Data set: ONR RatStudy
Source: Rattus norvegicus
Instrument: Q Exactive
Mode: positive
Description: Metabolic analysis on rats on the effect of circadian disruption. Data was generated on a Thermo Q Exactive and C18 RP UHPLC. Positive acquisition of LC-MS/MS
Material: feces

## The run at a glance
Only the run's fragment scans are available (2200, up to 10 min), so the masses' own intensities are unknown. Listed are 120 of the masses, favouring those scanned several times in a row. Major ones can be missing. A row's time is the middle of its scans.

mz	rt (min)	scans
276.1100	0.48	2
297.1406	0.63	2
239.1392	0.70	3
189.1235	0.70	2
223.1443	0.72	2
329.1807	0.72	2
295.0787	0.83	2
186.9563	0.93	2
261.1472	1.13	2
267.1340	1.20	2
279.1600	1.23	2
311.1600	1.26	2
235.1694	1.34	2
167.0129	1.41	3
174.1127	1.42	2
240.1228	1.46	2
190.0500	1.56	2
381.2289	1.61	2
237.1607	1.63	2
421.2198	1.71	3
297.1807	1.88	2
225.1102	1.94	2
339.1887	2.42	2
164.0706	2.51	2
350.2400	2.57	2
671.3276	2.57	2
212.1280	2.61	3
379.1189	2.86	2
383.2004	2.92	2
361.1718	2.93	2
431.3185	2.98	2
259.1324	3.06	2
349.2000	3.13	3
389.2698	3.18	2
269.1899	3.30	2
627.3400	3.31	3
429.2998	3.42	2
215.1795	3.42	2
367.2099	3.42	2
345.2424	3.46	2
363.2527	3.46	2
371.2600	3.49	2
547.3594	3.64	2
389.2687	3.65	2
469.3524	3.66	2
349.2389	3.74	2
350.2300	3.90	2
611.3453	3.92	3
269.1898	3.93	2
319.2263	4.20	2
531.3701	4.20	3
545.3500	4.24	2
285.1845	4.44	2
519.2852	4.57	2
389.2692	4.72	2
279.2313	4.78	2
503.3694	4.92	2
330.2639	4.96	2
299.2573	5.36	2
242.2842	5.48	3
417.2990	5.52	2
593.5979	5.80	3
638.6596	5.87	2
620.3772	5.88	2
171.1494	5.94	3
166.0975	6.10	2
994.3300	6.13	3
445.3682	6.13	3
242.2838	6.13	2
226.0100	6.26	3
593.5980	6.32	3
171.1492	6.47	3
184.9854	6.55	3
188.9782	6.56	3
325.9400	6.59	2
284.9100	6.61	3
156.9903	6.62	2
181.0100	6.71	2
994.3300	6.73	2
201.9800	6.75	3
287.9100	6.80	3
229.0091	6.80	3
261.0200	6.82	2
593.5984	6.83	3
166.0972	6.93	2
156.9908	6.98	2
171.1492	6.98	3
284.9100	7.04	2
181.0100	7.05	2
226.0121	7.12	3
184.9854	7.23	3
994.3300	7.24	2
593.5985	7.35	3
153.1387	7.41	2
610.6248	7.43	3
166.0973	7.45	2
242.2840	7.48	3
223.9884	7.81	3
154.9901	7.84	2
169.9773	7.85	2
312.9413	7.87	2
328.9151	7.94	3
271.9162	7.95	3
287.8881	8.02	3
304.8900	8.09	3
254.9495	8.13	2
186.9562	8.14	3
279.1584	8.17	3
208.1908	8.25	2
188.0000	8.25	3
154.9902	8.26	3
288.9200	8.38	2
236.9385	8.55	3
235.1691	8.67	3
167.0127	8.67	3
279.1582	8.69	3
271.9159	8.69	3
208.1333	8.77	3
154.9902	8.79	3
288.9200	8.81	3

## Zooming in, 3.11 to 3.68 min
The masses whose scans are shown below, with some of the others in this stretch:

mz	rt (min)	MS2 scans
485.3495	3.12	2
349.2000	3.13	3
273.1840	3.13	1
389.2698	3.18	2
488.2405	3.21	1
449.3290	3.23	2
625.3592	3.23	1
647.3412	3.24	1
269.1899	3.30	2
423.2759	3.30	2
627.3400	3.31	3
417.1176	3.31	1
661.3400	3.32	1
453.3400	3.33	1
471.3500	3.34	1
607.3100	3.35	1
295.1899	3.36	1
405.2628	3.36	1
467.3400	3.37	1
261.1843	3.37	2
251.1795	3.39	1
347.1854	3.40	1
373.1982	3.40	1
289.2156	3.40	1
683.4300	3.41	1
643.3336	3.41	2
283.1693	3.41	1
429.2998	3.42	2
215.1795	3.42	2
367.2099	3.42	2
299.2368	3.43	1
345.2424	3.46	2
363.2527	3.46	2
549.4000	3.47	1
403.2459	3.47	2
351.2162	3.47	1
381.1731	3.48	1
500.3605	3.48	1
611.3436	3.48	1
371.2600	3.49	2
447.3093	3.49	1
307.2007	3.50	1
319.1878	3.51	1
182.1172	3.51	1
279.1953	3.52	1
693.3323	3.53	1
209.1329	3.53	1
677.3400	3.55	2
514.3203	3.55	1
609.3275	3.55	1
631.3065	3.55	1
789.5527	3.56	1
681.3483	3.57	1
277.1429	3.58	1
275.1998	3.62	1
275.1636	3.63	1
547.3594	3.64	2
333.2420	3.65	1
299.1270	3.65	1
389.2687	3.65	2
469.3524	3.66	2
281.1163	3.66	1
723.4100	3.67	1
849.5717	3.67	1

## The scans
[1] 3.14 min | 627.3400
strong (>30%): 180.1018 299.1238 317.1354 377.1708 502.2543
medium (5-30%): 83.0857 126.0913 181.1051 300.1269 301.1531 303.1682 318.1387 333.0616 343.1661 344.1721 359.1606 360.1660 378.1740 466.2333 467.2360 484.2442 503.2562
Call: Ion C33H47N4O8+, likely [M+H]+ of C33H46N4O8; structure open. Confidence 0.77.

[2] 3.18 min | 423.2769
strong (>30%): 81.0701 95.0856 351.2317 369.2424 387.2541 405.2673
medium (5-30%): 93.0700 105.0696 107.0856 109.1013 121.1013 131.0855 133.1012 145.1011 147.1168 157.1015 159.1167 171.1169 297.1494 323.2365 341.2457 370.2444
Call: Neutral losses: H2O to 405.2673, 2 H2O to 387.2541. Ion C24H39O6+, likely [M+H]+ of C24H38O6; structure open. Confidence 0.84. Class: Steroids and steroid derivatives.
Candidates for C24H38O6 [M+H]+, with the chance of each: CC(CCC(=O)O)C1CCC2C3C(O)CC4CC(O)CCC4(C)C3C(=O)C(O)C12C: 0.16; CC(CCC(=O)O)C1CCC2C3C(=O)C(O)C4CC(O)CCC4(C)C3CC(O)C12C: 0.13; something else: 0.71

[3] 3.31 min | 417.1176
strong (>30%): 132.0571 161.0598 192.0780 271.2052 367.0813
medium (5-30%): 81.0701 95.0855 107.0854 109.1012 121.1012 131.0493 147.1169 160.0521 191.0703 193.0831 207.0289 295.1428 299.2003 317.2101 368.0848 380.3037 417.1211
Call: [M+H]+ of C21H20O9; a weak lead is Clemiscosin D, COc1cc(C2Oc3c(c(OC)cc4ccc(=O)oc34)OC2CO)cc(OC)c1O or something close to it. Confidence 0.52. Class: Coumarinolignans.

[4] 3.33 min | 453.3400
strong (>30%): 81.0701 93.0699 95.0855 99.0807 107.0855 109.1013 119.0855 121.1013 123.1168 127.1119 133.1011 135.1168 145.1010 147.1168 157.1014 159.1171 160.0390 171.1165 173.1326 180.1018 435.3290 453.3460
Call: Ion formula C30H45O3+; adduct and structure open. Confidence 1.00.

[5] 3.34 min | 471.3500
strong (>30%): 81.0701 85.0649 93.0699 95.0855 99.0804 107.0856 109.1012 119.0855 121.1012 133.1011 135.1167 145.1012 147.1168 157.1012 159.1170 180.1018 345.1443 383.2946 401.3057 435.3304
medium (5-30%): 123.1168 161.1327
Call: Ion formula C30H47O4+; adduct and structure open. Another ion of the same compound would help confirm this. Confidence 0.90.

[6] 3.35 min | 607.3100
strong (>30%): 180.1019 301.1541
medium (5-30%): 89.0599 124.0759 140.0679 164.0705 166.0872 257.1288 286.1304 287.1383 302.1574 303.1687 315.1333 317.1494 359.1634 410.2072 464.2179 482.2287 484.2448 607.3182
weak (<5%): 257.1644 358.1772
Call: Ion C33H43N4O7+, likely [M+H]+ of C33H42N4O7; structure open. Confidence 0.95. Class: Tetrapyrroles and derivatives.

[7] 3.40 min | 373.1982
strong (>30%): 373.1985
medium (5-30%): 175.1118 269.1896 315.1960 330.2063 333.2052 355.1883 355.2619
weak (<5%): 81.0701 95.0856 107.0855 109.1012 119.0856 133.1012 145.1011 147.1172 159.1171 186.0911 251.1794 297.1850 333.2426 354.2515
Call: Ion C20H30NaO5+, likely [M+Na]+ of C20H30O5; structure open. Confidence 0.95.

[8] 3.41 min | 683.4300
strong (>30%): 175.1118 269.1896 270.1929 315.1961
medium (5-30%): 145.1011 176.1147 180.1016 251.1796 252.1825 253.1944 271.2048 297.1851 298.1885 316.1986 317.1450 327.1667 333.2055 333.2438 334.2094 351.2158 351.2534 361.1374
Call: Low-mass fragments fit 145.1011 C11H13+.

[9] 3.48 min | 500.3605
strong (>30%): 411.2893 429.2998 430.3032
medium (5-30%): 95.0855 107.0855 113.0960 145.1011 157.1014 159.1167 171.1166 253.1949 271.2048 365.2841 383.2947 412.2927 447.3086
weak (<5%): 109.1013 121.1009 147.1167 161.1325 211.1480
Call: [M+NH4]+ of C27H46O7; a weak lead is CC(CCC(=O)C(O)C(O)CO)C1CCC2C3C(O)CC4CC(O)CCC4(C)C3CC(O)C12C or something close to it. Confidence 0.51. Class: Steroids and steroid derivatives.

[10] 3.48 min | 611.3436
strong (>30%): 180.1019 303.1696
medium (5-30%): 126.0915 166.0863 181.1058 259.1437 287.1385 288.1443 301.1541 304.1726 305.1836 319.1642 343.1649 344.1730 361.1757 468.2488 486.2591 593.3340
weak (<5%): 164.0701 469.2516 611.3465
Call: Ion C33H47N4O7+, likely [M+H]+ of C33H46N4O7; structure open. Confidence 0.77.

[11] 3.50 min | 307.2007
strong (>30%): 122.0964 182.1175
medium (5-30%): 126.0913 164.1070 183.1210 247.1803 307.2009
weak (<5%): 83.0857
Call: Neutral losses: C2H4O2 to 247.1803. Best ion formula, uncertain: C17H27N2O3+. Confidence 0.51.

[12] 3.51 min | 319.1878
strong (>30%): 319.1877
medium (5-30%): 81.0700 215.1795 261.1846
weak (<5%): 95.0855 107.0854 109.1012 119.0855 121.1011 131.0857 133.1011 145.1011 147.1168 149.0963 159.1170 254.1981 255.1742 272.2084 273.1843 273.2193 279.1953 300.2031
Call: Neutral losses: CH2O2 to 273.1843. Ion C17H28NaO4+, likely [M+Na]+ of C17H28O4; structure open. Confidence 0.73.

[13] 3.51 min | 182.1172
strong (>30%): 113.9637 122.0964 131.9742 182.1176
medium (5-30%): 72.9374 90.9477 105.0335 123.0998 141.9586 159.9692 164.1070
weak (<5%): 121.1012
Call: Neutral losses: C2H4O2 to 122.0964. Ion C10H16NO2+, likely [M+H]+ of C10H15NO2; structure open. Some main peaks are unassigned, so the spectrum may be mixed.

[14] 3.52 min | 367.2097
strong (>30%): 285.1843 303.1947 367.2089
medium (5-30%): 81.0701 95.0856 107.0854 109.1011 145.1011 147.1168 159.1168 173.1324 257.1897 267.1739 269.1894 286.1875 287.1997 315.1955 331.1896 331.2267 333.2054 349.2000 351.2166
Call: Neutral losses: H2O to 349.2000, 2 H2O to 331.1896, CH2O2 + H2O to 303.1947. Ion C20H31O6+, likely [M+H]+ of C20H30O6; structure open. Confidence 0.82.
Candidates for C20H30O6 [M+H]+, with the chance of each: CC1(C(=O)O)CCCC2(C)C1CCC13CC(CCC12O)C(O)(CO)C3=O: 0.06; CC12CC(O)C3(O)C4(C)CCCC(C)(C(=O)O)C4CC(O)C3(CC1=O)C2: 0.04; something else: 0.90

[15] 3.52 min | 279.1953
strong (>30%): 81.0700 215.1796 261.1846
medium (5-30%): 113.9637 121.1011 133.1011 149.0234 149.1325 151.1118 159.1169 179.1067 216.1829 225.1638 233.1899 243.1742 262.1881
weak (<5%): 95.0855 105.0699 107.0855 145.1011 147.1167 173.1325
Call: Appears at about the same time as scan 12, and together they fit one molecule, C17H28O4, as [M+Na]+ there and [M+H-H2O]+ here. So this ion is probably C17H27O3+.

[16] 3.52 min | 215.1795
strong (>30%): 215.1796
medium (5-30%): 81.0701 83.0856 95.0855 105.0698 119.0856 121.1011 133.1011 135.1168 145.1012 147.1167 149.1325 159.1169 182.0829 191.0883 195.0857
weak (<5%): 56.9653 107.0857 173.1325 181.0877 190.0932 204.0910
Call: Neutral losses: C3H6 to 173.1325, C4H8 to 159.1169, C5H8 to 147.1167. Ion formula C16H23+; adduct and structure open. A better scan would help confirm this. Confidence 0.94.

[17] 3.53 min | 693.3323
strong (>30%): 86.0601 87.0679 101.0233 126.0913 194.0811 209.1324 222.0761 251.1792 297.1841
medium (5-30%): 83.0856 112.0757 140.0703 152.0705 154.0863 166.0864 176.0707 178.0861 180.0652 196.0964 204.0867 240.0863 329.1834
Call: Low-mass fragments fit 101.0233 C4H5O3+, 86.0601 C4H8NO+, 83.0856 C6H11+.

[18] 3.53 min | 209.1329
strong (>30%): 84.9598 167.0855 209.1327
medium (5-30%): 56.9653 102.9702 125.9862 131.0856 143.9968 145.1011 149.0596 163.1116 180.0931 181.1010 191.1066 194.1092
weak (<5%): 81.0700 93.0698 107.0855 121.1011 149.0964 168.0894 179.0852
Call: Probably not a sample metabolite as such: calcium adduct ion, CaC10H21N2+. Confidence 0.56.

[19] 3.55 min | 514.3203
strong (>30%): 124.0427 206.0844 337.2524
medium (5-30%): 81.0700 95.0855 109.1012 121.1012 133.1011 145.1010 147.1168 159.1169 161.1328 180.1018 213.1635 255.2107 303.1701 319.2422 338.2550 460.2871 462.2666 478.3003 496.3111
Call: Neutral losses: 3 H2O to 460.2871. [M+H]+ of C27H47NO6S; a weak lead is CC(CCC(=O)NCCS(C)(=O)=O)C1CCC2C3C(O)CC4CC(O)CCC4(C)C3CC(O)C12C or something close to it. Confidence 0.51. Class: Steroids and steroid derivatives.
Candidates for C27H47NO6S [M+H]+, with the chance of each: CC(CCC(=O)NCCS(C)(=O)=O)C1CCC2C3C(O)CC4CC(O)CCC4(C)C3CC(O)C12C: 0.25; CC(CCC(=O)NCCS(C)(=O)=O)C1CCC2C3C(O)C(O)C4CC(O)CCC4(C)C3CCC12C (in silico): 0.06; something else: 0.69

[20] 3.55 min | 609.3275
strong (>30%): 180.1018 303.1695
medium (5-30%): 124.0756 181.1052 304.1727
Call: Best ion formula, uncertain: C33H45N4O7+. Confidence 0.87. Class: Tetrapyrroles and derivatives.

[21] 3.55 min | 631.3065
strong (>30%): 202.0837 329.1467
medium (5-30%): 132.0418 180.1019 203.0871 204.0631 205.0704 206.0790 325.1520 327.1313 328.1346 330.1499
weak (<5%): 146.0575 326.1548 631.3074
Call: Ion C33H44N4NaO7+, likely [M+Na]+ of C33H44N4O7; structure open. Confidence 0.81. Class: Tetrapyrroles and derivatives. Another ion of the same compound would help confirm this.

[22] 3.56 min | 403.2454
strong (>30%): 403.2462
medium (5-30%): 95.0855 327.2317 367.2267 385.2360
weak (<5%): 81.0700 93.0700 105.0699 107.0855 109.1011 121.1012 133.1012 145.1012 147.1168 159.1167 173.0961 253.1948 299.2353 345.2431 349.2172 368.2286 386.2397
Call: Neutral losses: H2O to 385.2360, 2 H2O to 367.2267. Best ion formula, uncertain: C24H35O5+. Confidence 0.66. Class: Steroids and steroid derivatives.
Candidates for C24H34O5 [M+H]+, with the chance of each: Gamabufotalin, CC12CCC(O)CC1CCC1C2C(O)CC2(C)C(c3ccc(=O)oc3)CCC12O: 0.13; CC12CCC(O)CC1CCC1C2C(O)CC2(C)C(c3ccc(=O)oc3)CC(O)C12: 0.07; Bufogenin B, CC12CCC(O)CC1CCC1C2CCC2(C)C(c3ccc(=O)oc3)C(O)CC12O: 0.04; CC12CCC(O)CC1(O)CCC1C2CCC2(C)C(c3ccoc(=O)c3)CCC12O: 0.03; something else: 0.73

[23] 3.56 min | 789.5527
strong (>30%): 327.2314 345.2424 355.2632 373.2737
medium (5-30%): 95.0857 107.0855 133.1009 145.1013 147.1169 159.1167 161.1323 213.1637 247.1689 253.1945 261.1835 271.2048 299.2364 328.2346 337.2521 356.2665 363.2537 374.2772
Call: Low-mass fragments fit 161.1323 C12H17+, 159.1167 C12H15+, 147.1169 C11H15+, 145.1013 C11H13+, 107.0855 C8H11+.

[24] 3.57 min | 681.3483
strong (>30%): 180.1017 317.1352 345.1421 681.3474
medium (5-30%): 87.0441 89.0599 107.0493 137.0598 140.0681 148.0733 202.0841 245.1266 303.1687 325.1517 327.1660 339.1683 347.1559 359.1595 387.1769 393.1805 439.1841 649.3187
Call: Neutral losses: CH4O to 649.3187. Low-mass fragments fit 89.0599 C4H9O2+, 87.0441 C4H7O2+.

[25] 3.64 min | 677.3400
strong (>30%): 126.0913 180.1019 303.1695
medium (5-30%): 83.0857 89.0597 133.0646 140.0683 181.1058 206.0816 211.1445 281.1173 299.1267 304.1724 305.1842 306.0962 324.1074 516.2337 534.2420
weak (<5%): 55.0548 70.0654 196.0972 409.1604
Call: Low-mass fragments fit 89.0597 C4H9O2+, 83.0857 C6H11+.

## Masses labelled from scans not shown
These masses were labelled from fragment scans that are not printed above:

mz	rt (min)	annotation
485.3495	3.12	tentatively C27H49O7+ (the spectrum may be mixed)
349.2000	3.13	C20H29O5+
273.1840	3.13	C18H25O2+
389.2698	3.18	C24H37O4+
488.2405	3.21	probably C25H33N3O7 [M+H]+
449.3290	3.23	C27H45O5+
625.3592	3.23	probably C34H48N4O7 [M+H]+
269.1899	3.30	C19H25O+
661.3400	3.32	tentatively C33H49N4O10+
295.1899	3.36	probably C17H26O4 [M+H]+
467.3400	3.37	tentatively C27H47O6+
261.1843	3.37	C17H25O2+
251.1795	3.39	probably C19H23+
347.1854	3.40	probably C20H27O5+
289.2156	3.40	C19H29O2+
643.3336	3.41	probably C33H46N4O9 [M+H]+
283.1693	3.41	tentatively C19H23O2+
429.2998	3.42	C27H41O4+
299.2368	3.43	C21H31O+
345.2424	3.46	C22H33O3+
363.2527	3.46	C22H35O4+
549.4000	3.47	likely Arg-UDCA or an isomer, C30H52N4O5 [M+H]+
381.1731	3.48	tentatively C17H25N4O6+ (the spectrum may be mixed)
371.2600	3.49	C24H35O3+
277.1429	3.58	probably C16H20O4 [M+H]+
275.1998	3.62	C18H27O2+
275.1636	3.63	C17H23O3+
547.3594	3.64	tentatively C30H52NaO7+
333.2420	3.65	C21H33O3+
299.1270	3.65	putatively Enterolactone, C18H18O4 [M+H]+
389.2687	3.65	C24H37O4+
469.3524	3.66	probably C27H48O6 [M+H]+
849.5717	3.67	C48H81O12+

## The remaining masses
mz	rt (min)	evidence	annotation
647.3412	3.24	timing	probably [M+Na]+ of the molecule that gives 625.3592 (C34H48N4O7)
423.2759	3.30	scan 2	probably C24H38O6 [M+H]+
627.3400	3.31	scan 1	probably C33H46N4O8 [M+H]+
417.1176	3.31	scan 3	tentatively Clemiscosin D or an isomer, C21H20O9 [M+H]+
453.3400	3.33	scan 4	C30H45O3+
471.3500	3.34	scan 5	probably C30H47O4+
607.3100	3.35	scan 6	probably C33H42N4O7 [M+H]+
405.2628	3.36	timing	probably [M+H-H2O]+ of the molecule that gives 423.2759 (C24H38O6)
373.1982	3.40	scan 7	probably C20H30O5 [M+Na]+
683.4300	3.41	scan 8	unassigned
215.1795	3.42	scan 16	probably C16H23+
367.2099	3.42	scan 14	probably C20H30O6 [M+H]+
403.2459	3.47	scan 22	tentatively C24H35O5+
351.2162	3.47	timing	probably [M+H]+ of the molecule that gives 373.1982 (C20H30O5)
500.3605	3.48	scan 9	tentatively CC(CCC(=O)C(O)C(O)CO)C1CCC2C3C(O)CC4CC(O)CCC4(C)C3CC(O)C12C or an isomer, C27H46O7 [M+NH4]+
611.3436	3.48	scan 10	probably C33H46N4O7 [M+H]+
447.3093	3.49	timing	probably [M+H-2H2O]+ of the molecule that gives 500.3605 (C27H46O7)
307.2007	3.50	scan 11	tentatively C17H27N2O3+
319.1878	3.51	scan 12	probably C17H28O4 [M+Na]+
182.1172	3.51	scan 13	probably C10H15NO2 [M+H]+ (the spectrum may be mixed)
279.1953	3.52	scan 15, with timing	probably [M+H-H2O]+ of the molecule that gives 319.1878 (C17H28O4)
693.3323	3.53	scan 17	unassigned
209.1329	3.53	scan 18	probably a calcium adduct ion
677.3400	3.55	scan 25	unassigned
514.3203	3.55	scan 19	tentatively CC(CCC(=O)NCCS(C)(=O)=O)C1CCC2C3C(O)CC4CC(O)CCC4(C)C3CC(O)C12C or an isomer, C27H47NO6S [M+H]+
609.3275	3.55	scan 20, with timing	probably [M+H]+ of the molecule that gives 631.3065 (C33H44N4O7)
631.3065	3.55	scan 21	probably C33H44N4O7 [M+Na]+
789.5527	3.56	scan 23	unassigned
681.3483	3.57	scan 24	unassigned
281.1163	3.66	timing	probably [M+H-H2O]+ of the molecule that gives 299.1270 (putatively Enterolactone)
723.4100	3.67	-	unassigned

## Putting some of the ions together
- At 3.23 min, 2 masses probably come from one molecule, C34H48N4O7: 625.3592 [M+H]+ and 647.3412 [M+Na]+.
- At 3.30 min, 2 masses probably come from one molecule, C24H38O6: 423.2759 [M+H]+ and 405.2628 [M+H-H2O]+.
- At 3.40 min, 2 masses probably come from one molecule, C20H30O5: 373.1982 [M+Na]+ and 351.2162 [M+H]+.
- At 3.48 min, 2 masses probably come from one molecule, tentatively CC(CCC(=O)C(O)C(O)CO)C1CCC2C3C(O)CC4CC(O)CCC4(C)C3CC(O)C12C or an isomer (C27H46O7): 500.3605 [M+NH4]+ and 447.3093 [M+H-2H2O]+.
- At 3.51 min, 2 masses probably come from one molecule, C17H28O4: 319.1878 [M+Na]+ and 279.1953 [M+H-H2O]+.
- At 3.55 min, 2 masses probably come from one molecule, C33H44N4O7: 631.3065 [M+Na]+ and 609.3275 [M+H]+.
- At 3.65 min, 2 masses probably come from one molecule, putatively Enterolactone (C18H18O4): 299.1270 [M+H]+ and 281.1163 [M+H-H2O]+.